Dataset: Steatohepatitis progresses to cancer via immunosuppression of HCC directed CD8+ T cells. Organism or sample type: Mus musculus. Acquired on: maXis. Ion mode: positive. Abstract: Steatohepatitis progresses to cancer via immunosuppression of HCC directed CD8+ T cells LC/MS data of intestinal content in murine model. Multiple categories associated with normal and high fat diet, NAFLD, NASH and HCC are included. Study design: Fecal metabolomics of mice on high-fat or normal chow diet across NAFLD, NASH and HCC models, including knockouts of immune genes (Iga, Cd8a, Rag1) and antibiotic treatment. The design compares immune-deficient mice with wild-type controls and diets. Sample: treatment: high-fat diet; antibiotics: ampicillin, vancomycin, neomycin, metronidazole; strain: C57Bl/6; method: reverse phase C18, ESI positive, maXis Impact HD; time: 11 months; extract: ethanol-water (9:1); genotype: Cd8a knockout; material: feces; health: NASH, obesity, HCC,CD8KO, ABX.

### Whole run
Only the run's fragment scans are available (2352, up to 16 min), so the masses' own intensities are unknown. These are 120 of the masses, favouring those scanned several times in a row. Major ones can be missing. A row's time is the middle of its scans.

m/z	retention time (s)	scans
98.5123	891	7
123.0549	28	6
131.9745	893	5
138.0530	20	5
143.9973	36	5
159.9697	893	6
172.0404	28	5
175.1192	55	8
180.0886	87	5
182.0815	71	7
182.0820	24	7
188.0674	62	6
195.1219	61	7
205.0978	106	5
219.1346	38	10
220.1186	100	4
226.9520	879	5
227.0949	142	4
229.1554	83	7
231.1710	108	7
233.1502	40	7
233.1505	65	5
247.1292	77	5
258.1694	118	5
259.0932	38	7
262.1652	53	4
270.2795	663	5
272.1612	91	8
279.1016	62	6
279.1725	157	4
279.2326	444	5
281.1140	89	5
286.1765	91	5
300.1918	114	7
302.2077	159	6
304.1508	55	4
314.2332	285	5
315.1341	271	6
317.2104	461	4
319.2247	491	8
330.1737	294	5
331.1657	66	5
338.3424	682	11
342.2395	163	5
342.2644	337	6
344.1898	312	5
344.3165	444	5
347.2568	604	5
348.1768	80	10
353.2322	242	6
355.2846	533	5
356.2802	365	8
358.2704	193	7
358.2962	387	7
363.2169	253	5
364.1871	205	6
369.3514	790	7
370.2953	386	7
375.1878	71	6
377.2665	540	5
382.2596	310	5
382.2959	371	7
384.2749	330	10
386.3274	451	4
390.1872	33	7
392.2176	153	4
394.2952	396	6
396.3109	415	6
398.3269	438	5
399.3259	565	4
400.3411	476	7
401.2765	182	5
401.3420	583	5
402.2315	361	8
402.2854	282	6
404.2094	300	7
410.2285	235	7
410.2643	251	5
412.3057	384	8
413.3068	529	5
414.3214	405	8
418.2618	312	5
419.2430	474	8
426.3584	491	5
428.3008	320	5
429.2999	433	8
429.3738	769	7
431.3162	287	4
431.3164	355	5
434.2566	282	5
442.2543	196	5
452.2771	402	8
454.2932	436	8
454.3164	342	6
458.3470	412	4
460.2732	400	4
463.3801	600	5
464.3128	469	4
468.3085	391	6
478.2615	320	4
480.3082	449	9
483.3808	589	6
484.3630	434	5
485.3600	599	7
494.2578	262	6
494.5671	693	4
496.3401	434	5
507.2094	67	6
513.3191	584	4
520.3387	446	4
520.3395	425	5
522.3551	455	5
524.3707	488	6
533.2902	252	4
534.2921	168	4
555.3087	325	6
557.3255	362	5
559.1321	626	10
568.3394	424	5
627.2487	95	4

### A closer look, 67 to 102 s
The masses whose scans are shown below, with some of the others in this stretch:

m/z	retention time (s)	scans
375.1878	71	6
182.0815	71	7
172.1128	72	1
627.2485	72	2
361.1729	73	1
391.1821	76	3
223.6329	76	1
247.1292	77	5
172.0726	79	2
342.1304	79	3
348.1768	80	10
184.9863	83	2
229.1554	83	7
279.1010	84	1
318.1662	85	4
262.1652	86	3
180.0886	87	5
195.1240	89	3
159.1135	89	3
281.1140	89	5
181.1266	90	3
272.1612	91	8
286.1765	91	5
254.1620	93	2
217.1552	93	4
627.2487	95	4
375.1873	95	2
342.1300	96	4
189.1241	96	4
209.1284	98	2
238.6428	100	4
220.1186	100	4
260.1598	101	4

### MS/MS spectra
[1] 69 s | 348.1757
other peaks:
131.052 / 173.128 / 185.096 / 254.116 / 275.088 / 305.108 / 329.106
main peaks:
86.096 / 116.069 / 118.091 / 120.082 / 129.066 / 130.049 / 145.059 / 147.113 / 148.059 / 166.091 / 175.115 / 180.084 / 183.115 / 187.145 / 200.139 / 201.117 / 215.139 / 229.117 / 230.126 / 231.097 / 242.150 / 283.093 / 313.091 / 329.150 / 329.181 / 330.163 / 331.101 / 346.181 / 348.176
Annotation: Tentative composition C14H26N3O7+. The call may need more than this one scan. (p = 0.58).
Annotated peaks: 86.096: C5H12N+; 120.082: C8H10N+; 129.066: C5H9N2O2+; 130.049: C5H8NO3+; 145.059: C5H9N2O3+; 147.113: C6H15N2O2+; 148.059: C5H10NO4+; 173.128: C8H17N2O2+ (loss of C6H9NO5); 183.115: C9H15N2O2+ (loss of C5H11NO5); 185.096: C13H13O+; 187.145: C9H19N2O2+ (loss of C5H7NO5); 200.139: C9H18N3O2+ (loss of C5H8O5); 215.139: C10H19N2O3+ (loss of C4H7NO4); 229.117: C10H17N2O4+ (loss of C4H9NO3); 231.097: C9H15N2O5+ (loss of C5H11NO2); 242.150: C11H20N3O3+ (loss of C3H6O4); 254.116: C11H16N3O4+; 275.088: C10H15N2O7+ (loss of C4H11N); 330.163: C14H24N3O6+ (loss of H2O); 348.176: precursor
Structure candidates for C14H25N3O7 [M+H]+, most likely first: Asp-Thr-Leu, CC(C)CC(NC(=O)C(NC(=O)C(N)CC(=O)O)C(C)O)C(=O)O 5%; Asp-Thr-Ile, CCC(C)C(NC(=O)C(NC(=O)C(N)CC(=O)O)C(C)O)C(=O)O 5%; not listed 90%

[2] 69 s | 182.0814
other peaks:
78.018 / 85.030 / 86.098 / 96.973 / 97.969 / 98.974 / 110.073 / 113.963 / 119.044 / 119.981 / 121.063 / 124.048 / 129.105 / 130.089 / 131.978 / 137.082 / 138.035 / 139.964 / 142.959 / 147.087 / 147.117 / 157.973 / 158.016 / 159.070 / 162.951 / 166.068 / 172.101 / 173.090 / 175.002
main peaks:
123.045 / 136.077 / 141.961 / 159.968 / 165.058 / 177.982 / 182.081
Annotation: The ion is C9H12NO3+. Much of the strong signal is not assigned to this ion.

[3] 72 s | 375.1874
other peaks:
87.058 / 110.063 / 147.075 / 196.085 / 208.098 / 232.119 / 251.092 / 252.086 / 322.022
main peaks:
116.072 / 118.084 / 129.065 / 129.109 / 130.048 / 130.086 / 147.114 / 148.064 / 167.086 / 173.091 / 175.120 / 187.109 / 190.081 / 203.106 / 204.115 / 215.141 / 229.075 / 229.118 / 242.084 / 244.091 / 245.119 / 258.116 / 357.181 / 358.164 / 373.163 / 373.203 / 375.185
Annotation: Tentative composition C15H27N4O7+. This scan alone may not settle the call. (p = 0.68).
Annotated peaks: 116.072: C5H10NO2+; 129.065: C5H9N2O2+; 130.086: C6H12NO2+; 147.075: C5H11N2O3+; 147.114: C6H15N2O2+; 167.086: C13H11+; 173.091: C7H13N2O3+; 187.109: C8H15N2O3+ (loss of C7H12N2O4); 190.081: C6H12N3O4+ (loss of C9H15NO3); 196.085: C12H10N3+; 203.106: C13H15O2+; 208.098: C11H14NO3+ (loss of C4H13N3O4); 229.118: C10H17N2O4+ (loss of C5H10N2O3); 232.119: C10H18NO5+ (loss of C5H9N3O2); 244.091: C9H14N3O5+ (loss of C6H13NO2); 251.092: C13H15O5+; 252.086: C12H14NO5+; 358.164: C15H24N3O7+ (loss of NH3); 375.185: precursor

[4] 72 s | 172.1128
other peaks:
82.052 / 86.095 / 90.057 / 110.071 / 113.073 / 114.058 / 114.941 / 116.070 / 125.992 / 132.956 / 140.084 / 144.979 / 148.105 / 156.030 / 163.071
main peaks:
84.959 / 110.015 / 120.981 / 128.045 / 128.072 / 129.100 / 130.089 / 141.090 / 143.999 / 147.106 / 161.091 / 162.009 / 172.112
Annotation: Fragments with one fitting formula: 86.095 C5H12N+. No confident formula. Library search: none.

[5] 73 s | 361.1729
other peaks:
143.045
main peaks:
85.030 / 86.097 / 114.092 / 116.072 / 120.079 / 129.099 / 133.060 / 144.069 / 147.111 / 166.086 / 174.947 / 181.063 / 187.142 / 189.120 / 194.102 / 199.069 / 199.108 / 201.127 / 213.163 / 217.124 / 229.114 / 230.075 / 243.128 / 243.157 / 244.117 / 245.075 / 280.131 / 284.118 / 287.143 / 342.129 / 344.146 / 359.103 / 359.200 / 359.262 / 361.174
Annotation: Mass differences fit NH3 to 344.146. Fragments with one fitting formula: 147.111 C6H15N2O2+, 116.072 C5H10NO2+, 86.097 C5H12N+, 85.030 C4H5O2+. No confident formula. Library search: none.

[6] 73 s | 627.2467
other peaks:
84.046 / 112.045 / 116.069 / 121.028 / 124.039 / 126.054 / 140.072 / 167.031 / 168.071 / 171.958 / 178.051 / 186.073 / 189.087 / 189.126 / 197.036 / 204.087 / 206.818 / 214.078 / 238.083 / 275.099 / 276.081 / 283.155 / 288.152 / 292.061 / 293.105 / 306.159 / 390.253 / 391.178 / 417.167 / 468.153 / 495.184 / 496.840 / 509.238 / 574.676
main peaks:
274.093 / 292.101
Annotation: Fragments with one fitting formula: 140.072 C7H10NO2+, 116.069 C5H10NO2+. No confident formula. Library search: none.

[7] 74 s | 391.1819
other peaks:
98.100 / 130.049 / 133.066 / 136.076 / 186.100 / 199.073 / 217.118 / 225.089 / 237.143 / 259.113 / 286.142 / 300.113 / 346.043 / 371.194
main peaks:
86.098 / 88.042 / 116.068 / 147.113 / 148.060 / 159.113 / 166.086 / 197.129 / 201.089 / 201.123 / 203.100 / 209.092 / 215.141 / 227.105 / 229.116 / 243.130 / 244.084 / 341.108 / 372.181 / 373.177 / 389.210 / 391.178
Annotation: Tentative composition C15H27N4O8+. The call may need more than this one scan. (p = 0.65).
Annotated peaks: 86.098: C5H12N+; 133.066: C9H9O+; 136.076: C8H10NO+; 147.113: C6H15N2O2+; 148.060: C5H10NO4+; 159.113: C7H15N2O2+; 166.086: C9H12NO2+; 197.129: C10H17N2O2+ (loss of C5H10N2O6); 201.123: C9H17N2O3+ (loss of C6H10N2O5); 209.092: C10H13N2O3+ (loss of C5H14N2O5); 217.118: C9H17N2O4+ (loss of C6H10N2O4); 237.143: C9H21N2O5+ (loss of C6H6N2O3); 243.130: C6H19N4O6+ (loss of C9H8O2); 259.113: C7H19N2O8+ (loss of C8H8N2); 286.142: C12H20N3O5+ (loss of C3H7NO3); 391.178: precursor
Structure candidates for C15H26N4O8 [M+H]+, most likely first: Lys-Asp-Glu, NCCCCC(N)C(=O)NC(CC(=O)O)C(=O)NC(CCC(=O)O)C(=O)O 9%; Lys-Glu-Asp, NCCCCC(N)C(=O)NC(CCC(=O)O)C(=O)NC(CC(=O)O)C(=O)O 4%; not listed 87%

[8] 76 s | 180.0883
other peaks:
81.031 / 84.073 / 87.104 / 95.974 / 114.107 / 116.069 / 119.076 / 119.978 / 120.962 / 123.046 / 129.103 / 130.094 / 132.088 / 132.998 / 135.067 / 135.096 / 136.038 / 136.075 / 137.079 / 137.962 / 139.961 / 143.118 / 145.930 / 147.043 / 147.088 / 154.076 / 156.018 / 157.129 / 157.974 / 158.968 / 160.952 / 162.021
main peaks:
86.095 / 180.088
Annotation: Mass differences fit CH3NO to 135.067. Fragments with one fitting formula: 86.095 C5H12N+. No confident formula. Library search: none.

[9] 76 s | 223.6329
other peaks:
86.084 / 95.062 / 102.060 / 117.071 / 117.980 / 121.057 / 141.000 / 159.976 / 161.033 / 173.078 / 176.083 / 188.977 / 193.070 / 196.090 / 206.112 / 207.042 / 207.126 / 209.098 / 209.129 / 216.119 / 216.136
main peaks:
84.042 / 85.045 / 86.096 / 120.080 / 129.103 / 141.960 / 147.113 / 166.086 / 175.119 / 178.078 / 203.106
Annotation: No confident formula. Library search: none.

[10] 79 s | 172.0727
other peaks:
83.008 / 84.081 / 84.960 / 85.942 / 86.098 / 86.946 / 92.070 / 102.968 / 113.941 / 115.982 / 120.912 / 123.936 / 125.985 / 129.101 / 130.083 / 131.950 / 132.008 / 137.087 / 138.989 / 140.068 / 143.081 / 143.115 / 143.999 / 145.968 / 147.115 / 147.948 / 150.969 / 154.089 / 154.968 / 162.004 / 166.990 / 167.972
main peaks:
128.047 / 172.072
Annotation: Tentative composition C6H10N3O3+.

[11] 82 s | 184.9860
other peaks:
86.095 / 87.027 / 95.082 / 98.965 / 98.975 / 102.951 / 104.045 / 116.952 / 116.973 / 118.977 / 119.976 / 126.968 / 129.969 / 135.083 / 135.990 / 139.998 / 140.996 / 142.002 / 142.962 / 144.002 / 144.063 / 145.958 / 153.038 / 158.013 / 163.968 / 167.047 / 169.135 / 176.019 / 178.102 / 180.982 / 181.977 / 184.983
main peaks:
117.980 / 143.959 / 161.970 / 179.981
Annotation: Reads as inorganic or metal-containing ion. (p = 0.80)

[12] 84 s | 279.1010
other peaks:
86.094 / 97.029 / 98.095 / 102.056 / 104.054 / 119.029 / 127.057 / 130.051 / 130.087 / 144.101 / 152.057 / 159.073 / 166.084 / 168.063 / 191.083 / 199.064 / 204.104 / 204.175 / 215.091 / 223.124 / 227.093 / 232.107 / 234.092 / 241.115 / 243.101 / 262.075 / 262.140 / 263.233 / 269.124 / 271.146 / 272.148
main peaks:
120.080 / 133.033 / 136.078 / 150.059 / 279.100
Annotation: Likely formula C10H18N2O5S ([M+H]+, ion C10H19N2O5S+). (p = 0.77). Likely class: Carboxylic acids and derivatives. This scan alone may not settle the call.
Annotated peaks: 97.029: C5H5O2+ (loss of C5H14N2O3S); 98.095: C6H12N+ (loss of C4H7NO5S); 102.056: C4H8NO2+ (loss of C6H11NO3S); 104.054: C4H10NS+ (loss of C6H9NO5); 119.029: C3H7N2OS+ (loss of C7H12O4); 120.080: C8H10N+; 127.057: C7H11S+ (loss of C3H8N2O5); 130.051: C5H8NO3+ (loss of C5H11NO2S); 130.087: C6H12NO2+ (loss of C4H7NO3S); 133.033: C5H9O2S+ (loss of C5H10N2O3); 136.078: C5H14NOS+ (loss of C5H5NO4); 144.101: C7H14NO2+ (loss of C3H5NO3S); 150.059: C5H12NO2S+ (loss of C5H7NO3); 166.084: C9H12NO2+; 199.064: C6H15O5S+ (loss of C4H4N2); 204.104: C9H18NO2S+ (loss of CHNO3); 215.091: C10H15O5+ (loss of H4N2S); 262.075: C10H16NO5S+ (loss of NH3); 279.100: precursor
Structure candidates for C10H18N2O5S [M+H]+, most likely first: gamma-Glutamylmethionine, CSCCC(NC(=O)CCC(N)C(=O)O)C(=O)O 31%; CCOC(=O)C(CS)NC(=O)CCC(N)C(=O)O 3%; not listed 66%

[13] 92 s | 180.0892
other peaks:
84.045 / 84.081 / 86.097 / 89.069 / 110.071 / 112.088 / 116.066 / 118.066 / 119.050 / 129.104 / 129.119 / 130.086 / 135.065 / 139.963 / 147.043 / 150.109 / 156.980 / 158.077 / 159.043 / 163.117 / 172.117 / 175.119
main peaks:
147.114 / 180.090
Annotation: Fragments with one fitting formula: 86.097 C5H12N+, 84.081 C5H10N+. No confident formula. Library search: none.

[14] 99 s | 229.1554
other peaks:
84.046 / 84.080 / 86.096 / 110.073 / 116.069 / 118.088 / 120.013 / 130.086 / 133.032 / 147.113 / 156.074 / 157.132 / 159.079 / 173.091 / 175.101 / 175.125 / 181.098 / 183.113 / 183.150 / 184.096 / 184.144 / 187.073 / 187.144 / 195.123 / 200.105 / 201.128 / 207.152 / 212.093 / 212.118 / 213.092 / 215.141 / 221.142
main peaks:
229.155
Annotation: Likely formula C11H20N2O3 ([M+H]+, ion C11H21N2O3+). (p = 0.86). Likely class: Carboxylic acids and derivatives. This scan alone may not settle the call.
Annotated peaks: 84.046: C4H6NO+ (loss of C7H15NO2); 84.080: C5H10N+ (loss of C6H11NO3); 86.096: C5H12N+ (loss of C6H9NO3); 116.069: C5H10NO2+ (loss of C6H11NO); 118.088: C5H12NO2+ (loss of C6H9NO); 130.086: C6H12NO2+ (loss of C5H9NO); 147.113: C6H15N2O2+ (loss of C5H6O); 157.132: C8H17N2O+ (loss of C3H4O2); 173.091: C7H13N2O3+ (loss of C4H8); 175.125: C11H15N2+ (loss of 3 H2O); 181.098: C9H13N2O2+; 183.113: C9H15N2O2+ (loss of C2H6O); 183.150: C10H19N2O+ (loss of CH2O2); 184.096: C9H14NO3+ (loss of C2H7N); 187.144: C9H19N2O2+ (loss of C2H2O); 215.141: C10H19N2O3+ (loss of CH2); 229.155: precursor

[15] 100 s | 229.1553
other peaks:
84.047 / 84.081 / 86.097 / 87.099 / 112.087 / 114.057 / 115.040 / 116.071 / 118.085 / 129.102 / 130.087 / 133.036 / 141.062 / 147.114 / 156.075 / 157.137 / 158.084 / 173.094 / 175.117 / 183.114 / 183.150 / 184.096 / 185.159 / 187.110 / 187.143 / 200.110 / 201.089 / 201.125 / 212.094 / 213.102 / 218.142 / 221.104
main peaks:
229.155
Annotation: Tentative composition C11H21N2O3+. (p = 0.60). Likely class: Carboxylic acids and derivatives.
Annotated peaks: 84.081: C5H10N+ (loss of C6H11NO3); 86.097: C5H12N+ (loss of C6H9NO3); 115.040: C5H7O3+ (loss of C6H14N2); 116.071: C5H10NO2+ (loss of C6H11NO); 118.085: C5H12NO2+ (loss of C6H9NO); 129.102: C6H13N2O+ (loss of C5H8O2); 130.087: C6H12NO2+ (loss of C5H9NO); 147.114: C6H15N2O2+ (loss of C5H6O); 183.114: C9H15N2O2+ (loss of C2H6O); 183.150: C10H19N2O+ (loss of CH2O2); 184.096: C9H14NO3+ (loss of C2H7N); 187.143: C9H19N2O2+ (loss of C2H2O); 201.125: C9H17N2O3+ (loss of C2H4); 229.155: precursor

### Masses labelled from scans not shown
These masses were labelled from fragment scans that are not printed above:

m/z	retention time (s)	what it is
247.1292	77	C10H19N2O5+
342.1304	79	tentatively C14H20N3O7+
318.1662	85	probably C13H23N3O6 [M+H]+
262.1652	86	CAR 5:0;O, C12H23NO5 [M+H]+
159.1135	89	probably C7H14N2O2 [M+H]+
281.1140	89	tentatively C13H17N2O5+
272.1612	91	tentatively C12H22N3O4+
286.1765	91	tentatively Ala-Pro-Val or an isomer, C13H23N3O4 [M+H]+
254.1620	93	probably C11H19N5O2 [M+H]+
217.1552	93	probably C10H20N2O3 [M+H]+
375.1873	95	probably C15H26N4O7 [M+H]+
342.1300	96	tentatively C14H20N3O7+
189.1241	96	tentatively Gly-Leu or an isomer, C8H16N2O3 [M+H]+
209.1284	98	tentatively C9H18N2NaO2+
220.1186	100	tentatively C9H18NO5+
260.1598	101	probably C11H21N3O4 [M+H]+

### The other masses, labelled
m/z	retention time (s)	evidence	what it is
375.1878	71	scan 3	tentatively C15H27N4O7+
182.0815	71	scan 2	probably C9H12NO3+ (the spectrum may be mixed)
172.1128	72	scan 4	unlabelled
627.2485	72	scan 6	unlabelled
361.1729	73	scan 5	unlabelled
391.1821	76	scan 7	tentatively C15H27N4O8+
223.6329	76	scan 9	unlabelled
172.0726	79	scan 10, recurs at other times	tentatively C6H10N3O3+ (perhaps background, or a peak's tail)
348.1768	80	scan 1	tentatively C14H26N3O7+
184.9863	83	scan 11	probably an inorganic or metal-containing ion
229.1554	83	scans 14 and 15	probably C11H20N2O3 [M+H]+
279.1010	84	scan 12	probably C10H18N2O5S [M+H]+
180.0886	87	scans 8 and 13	unlabelled
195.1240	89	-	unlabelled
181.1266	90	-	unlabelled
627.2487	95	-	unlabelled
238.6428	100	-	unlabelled